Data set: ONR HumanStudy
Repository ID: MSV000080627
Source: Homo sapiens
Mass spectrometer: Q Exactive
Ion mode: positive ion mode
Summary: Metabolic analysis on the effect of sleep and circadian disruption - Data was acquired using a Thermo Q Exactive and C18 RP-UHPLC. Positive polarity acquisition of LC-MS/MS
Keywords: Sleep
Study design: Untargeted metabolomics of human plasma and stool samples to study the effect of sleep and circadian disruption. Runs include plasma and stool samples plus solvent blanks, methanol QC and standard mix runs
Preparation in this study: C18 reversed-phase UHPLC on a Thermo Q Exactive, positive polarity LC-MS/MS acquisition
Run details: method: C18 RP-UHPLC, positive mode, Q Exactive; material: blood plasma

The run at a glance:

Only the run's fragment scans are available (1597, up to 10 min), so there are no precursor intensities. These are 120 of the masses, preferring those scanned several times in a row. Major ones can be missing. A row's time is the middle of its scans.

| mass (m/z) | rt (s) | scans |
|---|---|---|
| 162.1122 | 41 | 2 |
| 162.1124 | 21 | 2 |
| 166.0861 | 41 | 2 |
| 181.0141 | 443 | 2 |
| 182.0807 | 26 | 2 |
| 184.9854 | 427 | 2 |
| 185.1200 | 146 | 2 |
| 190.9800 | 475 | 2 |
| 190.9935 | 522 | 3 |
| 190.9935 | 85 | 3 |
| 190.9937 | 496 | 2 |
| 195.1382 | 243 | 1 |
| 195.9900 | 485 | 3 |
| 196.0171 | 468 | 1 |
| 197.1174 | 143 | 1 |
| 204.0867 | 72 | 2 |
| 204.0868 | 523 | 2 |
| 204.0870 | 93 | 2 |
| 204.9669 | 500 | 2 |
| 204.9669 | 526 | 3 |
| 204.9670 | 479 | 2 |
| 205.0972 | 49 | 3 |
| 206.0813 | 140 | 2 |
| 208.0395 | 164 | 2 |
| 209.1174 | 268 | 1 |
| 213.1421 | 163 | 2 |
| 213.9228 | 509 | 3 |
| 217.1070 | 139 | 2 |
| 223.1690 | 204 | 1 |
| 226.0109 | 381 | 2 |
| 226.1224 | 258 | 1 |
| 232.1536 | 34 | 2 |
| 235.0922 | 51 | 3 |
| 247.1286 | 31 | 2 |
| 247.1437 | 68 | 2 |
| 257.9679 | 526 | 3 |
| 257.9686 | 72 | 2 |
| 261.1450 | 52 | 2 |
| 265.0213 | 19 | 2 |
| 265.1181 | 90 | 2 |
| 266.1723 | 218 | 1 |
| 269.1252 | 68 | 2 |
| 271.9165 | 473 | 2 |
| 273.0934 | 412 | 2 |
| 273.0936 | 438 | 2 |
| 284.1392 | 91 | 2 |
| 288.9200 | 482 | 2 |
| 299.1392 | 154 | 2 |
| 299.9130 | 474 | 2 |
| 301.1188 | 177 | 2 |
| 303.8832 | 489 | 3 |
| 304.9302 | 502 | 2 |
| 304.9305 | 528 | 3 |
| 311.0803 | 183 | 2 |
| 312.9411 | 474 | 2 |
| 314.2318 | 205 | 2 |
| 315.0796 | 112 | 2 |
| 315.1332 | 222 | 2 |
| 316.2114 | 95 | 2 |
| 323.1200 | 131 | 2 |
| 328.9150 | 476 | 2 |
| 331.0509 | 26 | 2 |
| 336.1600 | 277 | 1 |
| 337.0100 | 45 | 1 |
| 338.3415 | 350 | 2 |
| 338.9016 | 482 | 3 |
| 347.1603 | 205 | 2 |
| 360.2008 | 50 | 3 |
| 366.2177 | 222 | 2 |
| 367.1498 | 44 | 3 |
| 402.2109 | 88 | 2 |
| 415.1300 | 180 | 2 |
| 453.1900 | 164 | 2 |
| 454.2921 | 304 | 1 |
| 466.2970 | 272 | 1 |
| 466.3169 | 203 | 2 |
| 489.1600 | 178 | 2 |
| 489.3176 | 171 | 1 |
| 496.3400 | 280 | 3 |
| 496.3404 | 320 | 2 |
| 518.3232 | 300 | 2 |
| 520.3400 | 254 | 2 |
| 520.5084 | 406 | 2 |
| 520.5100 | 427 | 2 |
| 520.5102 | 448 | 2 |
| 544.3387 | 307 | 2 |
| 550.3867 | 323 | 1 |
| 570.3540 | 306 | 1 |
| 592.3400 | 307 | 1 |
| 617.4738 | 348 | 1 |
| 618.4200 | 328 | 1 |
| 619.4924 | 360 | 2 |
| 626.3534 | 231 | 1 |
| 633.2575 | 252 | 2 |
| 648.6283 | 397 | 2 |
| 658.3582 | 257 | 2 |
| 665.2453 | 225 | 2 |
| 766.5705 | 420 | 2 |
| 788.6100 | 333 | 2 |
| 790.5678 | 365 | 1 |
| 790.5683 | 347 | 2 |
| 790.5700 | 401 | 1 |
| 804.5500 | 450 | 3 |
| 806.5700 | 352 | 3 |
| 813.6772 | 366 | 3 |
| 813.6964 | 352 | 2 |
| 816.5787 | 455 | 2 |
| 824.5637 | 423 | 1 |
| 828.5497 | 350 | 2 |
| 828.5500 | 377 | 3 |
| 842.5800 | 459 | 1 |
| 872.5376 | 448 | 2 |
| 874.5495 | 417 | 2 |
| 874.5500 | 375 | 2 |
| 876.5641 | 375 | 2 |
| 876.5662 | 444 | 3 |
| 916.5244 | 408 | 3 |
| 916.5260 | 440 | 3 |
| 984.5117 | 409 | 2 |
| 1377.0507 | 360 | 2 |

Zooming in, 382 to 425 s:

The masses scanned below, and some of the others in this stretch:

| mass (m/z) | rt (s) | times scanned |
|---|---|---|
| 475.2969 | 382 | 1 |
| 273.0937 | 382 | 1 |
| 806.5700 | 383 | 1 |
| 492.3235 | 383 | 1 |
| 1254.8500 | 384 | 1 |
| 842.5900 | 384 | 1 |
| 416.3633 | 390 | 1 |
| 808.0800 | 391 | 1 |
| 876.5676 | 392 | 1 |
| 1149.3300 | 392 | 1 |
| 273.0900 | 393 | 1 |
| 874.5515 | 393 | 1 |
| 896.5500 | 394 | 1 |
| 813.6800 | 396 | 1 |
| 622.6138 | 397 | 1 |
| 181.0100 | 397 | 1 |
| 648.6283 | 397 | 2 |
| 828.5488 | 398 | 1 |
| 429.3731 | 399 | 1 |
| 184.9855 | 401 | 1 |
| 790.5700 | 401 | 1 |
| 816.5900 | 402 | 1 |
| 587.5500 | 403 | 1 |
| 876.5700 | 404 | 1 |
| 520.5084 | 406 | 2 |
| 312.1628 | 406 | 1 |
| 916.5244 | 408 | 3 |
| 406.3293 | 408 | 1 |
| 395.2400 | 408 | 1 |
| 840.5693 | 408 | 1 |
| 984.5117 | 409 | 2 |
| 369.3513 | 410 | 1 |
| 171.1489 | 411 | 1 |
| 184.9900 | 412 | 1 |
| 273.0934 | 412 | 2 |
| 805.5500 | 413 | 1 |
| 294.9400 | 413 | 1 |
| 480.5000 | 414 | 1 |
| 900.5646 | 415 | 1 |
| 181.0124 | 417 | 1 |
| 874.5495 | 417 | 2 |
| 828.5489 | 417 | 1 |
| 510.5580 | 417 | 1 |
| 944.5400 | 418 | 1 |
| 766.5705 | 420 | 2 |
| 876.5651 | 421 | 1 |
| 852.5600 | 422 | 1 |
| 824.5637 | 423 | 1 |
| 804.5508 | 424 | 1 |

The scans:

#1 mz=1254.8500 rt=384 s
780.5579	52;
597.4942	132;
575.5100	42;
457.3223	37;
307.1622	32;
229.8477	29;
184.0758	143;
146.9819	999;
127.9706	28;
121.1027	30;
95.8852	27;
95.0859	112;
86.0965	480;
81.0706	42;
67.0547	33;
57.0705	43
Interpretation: By mass alone: 95.0859 C7H11+, 86.0965 C5H12N+. No formula scored well. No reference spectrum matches.

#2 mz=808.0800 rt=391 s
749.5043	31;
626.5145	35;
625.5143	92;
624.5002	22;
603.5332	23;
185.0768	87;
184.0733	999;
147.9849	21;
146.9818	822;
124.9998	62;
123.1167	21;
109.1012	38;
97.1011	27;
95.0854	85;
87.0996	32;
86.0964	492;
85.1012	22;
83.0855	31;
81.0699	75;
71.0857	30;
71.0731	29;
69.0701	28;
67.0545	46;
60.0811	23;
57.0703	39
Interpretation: By mass alone: 95.0854 C7H11+, 86.0964 C5H12N+, 81.0699 C6H9+. No formula scored well. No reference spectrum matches.

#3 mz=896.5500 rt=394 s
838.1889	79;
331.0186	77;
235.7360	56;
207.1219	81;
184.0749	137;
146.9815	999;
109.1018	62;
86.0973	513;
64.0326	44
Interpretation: By mass alone: 109.1018 C8H13+, 86.0973 C5H12N+. No formula scored well. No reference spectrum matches.

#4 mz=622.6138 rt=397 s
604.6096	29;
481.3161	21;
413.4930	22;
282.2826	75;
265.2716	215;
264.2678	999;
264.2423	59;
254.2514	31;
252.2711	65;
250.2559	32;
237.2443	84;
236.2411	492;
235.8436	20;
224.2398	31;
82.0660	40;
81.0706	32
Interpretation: Ion formula probably C40H80NO3+. The call may need more than this one scan. Confidence 0.67.
Peak assignments:
264.2678 = C18H34N+

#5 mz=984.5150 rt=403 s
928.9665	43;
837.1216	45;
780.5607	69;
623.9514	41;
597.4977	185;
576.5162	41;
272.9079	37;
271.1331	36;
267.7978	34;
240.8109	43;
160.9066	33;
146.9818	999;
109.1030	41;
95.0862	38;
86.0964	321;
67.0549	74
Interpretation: By mass alone: 86.0964 C5H12N+, 67.0549 C5H7+. Commonly read as 86.0964 (leucine or isoleucine immonium), though other structures fit. No formula scored well. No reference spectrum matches.

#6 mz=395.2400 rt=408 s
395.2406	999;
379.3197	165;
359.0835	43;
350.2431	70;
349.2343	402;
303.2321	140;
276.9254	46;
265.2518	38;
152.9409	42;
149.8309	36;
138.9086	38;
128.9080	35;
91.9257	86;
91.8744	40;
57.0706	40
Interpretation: Ion formula probably C20H36NaO6+. Confidence 0.67.
Peak assignments:
395.2406 = C20H36NaO6+ precursor
349.2343 = C19H34NaO4+
303.2321 = C20H31O2+
57.0706 = C4H9+

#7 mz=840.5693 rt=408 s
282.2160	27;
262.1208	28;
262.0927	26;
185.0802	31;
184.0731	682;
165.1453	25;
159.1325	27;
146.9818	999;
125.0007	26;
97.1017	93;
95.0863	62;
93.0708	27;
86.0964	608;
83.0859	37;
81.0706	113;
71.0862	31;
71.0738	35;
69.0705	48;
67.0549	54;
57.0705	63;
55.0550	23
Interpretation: By mass alone: 97.1017 C7H13+, 95.0863 C7H11+, 86.0964 C5H12N+, 81.0706 C6H9+, 67.0549 C5H7+, 57.0705 C4H9+. No formula scored well. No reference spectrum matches.

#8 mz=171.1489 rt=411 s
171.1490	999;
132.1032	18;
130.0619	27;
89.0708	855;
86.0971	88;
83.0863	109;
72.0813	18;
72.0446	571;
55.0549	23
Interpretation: Ion C9H19N2O+, likely [M+H]+ of C9H18N2O; structure open. Confidence 0.89.
Possible structures for C9H18N2O [M+H]+ (probability):
3-Cyclohexyl-1,1-dimethylurea, CN(C)C(=O)NC1CCCCC1 (0.28)
none of these (0.72)
Peak assignments:
171.1490 = C9H19N2O+ precursor
89.0708 = C3H9N2O+
86.0971 = C5H12N+
83.0863 = C6H11+
72.0446 = C3H6NO+

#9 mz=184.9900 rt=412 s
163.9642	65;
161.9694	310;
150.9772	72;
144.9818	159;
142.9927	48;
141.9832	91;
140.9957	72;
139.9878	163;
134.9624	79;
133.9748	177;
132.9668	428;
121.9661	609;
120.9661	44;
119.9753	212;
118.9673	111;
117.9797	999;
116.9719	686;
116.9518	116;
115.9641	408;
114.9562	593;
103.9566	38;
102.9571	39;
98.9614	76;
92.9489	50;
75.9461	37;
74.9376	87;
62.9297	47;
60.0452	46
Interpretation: Reads as inorganic or metal-containing ion. Confidence 0.80.

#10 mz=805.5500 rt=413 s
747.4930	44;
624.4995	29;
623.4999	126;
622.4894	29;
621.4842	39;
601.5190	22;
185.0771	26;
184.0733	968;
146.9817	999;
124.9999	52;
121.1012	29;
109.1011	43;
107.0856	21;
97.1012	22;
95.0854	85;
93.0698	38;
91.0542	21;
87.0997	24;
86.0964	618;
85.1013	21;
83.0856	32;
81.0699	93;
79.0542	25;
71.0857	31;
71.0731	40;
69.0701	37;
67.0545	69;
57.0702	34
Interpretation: By mass alone: 95.0854 C7H11+, 86.0964 C5H12N+, 81.0699 C6H9+, 67.0545 C5H7+. No formula scored well. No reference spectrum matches.

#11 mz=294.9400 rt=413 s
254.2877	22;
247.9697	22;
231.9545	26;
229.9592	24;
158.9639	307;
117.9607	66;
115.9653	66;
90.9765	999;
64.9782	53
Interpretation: Reads as salt cluster ion. Confidence 0.80.

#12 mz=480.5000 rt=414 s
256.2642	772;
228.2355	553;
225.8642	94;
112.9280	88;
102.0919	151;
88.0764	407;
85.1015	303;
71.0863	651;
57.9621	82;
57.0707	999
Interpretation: By mass alone: 102.0919 C5H12NO+, 88.0764 C4H10NO+, 85.1015 C6H13+, 71.0863 C5H11+, 57.0707 C4H9+. No formula scored well. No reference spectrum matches.

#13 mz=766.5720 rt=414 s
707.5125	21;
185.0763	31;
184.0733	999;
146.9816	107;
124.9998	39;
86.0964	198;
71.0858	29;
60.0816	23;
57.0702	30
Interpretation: Ion formula probably C44H81NO7P+. Confidence 0.79. Likely class: Glycerophospholipids.
Peak assignments:
184.0733 = C5H15NO4P+
86.0964 = C5H12N+

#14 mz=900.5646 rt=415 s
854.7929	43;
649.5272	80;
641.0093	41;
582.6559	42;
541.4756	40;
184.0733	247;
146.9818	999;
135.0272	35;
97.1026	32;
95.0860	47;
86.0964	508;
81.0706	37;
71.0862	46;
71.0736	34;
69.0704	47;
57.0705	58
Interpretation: Ion formula probably C49H84NNaO10P+. This ion alone may not settle the call. Confidence 0.70.
Peak assignments:
146.9818 = C2H5NaO4P+
95.0860 = C7H11+
86.0964 = C5H12N+
71.0862 = C5H11+
69.0704 = C5H9+
57.0705 = C4H9+

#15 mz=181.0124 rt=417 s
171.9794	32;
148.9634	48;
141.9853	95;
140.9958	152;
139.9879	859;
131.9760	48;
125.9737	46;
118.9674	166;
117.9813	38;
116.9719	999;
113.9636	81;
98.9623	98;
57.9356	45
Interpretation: Reads as inorganic or metal-containing ion. Confidence 0.80.

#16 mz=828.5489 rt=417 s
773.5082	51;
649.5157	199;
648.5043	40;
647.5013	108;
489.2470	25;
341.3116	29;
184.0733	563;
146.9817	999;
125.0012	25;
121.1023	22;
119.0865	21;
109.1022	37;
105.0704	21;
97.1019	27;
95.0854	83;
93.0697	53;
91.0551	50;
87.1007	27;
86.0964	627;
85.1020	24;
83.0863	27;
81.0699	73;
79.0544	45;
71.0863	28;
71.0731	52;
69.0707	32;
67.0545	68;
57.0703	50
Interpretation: Ion C46H80NNaO8P+, likely [M+Na]+ of C46H80NO8P; structure open. Confidence 0.81. Likely class: Glycerophospholipids.
Peak assignments:
146.9817 = C2H5NaO4P+
95.0854 = C7H11+
93.0697 = C7H9+
91.0551 = C7H7+
86.0964 = C5H12N+
81.0699 = C6H9+
79.0544 = C6H7+
67.0545 = C5H7+
57.0703 = C4H9+

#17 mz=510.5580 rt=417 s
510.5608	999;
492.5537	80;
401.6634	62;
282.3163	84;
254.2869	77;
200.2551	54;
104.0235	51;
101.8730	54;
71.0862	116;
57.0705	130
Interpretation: Ion formula probably C34H72NO+. This scan alone may not settle the call.

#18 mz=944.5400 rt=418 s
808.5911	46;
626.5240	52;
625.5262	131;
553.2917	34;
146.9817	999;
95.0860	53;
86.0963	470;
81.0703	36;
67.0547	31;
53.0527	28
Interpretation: By mass alone: 95.0860 C7H11+, 86.0963 C5H12N+. Commonly read as 86.0963 (leucine or isoleucine immonium), though other structures fit. No formula scored well. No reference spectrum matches.

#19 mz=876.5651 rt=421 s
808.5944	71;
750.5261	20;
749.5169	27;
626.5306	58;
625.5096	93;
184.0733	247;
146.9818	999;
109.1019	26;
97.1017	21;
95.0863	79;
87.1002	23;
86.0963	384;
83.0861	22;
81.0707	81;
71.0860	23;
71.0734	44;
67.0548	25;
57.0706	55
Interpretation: By mass alone: 95.0863 C7H11+, 86.0963 C5H12N+, 81.0707 C6H9+, 57.0706 C4H9+. No formula scored well. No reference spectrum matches.

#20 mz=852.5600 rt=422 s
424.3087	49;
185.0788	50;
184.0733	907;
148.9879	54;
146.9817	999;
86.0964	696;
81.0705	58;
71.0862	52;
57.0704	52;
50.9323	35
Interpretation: By mass alone: 86.0964 C5H12N+, 81.0705 C6H9+, 71.0862 C5H11+, 57.0704 C4H9+. No formula scored well. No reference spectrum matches.

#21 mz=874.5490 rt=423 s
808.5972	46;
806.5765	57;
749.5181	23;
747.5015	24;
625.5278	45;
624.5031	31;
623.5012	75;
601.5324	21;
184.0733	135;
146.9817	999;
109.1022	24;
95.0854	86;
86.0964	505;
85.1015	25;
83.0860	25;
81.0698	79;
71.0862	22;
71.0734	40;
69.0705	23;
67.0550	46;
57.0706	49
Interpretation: By mass alone: 95.0854 C7H11+, 86.0964 C5H12N+, 81.0698 C6H9+. No formula scored well. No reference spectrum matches.

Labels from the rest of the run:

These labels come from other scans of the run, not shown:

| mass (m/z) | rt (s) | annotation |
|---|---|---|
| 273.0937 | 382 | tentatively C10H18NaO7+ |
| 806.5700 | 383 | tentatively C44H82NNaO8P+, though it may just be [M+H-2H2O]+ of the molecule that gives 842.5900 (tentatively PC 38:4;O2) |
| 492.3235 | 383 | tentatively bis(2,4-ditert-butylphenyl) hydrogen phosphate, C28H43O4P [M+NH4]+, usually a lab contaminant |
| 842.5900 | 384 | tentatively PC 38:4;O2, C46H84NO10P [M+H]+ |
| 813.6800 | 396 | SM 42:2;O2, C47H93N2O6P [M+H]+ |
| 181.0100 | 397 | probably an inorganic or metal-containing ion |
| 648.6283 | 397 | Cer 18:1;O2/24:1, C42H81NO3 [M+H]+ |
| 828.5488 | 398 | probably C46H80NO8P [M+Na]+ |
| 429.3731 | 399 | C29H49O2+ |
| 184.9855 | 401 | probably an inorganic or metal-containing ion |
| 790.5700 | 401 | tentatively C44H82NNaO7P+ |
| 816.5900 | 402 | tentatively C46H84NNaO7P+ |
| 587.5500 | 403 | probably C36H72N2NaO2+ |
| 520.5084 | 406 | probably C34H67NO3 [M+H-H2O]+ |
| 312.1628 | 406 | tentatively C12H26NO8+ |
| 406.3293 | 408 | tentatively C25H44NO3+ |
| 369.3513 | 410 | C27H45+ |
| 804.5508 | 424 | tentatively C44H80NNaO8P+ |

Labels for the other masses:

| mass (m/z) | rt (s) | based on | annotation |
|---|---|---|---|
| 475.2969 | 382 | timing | probably [M+H]+ of the molecule that gives 492.3235 (C28H43O4P), usually a lab contaminant |
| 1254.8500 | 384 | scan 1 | unknown |
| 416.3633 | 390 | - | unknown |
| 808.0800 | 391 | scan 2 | unknown |
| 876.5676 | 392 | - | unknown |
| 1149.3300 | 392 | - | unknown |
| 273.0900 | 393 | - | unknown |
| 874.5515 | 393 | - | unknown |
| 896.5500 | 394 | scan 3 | unknown |
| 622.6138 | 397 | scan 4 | tentatively C40H80NO3+ |
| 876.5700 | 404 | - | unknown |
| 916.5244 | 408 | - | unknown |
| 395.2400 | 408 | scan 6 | tentatively C20H36NaO6+ |
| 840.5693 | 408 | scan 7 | unknown |
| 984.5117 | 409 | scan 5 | unknown |
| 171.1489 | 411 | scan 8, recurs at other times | probably C9H18N2O [M+H]+ (perhaps background, or a peak's tail) |
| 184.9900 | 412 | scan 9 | probably an inorganic or metal-containing ion |
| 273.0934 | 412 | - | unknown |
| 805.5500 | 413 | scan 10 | unknown |
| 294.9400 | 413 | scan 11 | probably a salt cluster ion |
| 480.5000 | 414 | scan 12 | unknown |
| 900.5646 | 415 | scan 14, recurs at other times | tentatively C49H84NNaO10P+ (perhaps background, or a peak's tail) |
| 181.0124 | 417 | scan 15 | probably an inorganic or metal-containing ion |
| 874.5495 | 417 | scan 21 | unknown |
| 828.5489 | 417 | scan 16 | probably C46H80NO8P [M+Na]+ |
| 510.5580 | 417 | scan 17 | tentatively C34H72NO+ |
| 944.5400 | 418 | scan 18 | unknown |
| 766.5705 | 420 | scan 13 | tentatively C44H81NO7P+ |
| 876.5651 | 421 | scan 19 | unknown |
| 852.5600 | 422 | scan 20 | unknown |
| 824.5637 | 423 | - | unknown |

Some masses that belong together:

- At 383 s, 2 masses probably come from one molecule, tentatively bis(2,4-ditert-butylphenyl) hydrogen phosphate (C28H43O4P), usually a lab contaminant: 492.3235 [M+NH4]+ and 475.2969 [M+H]+.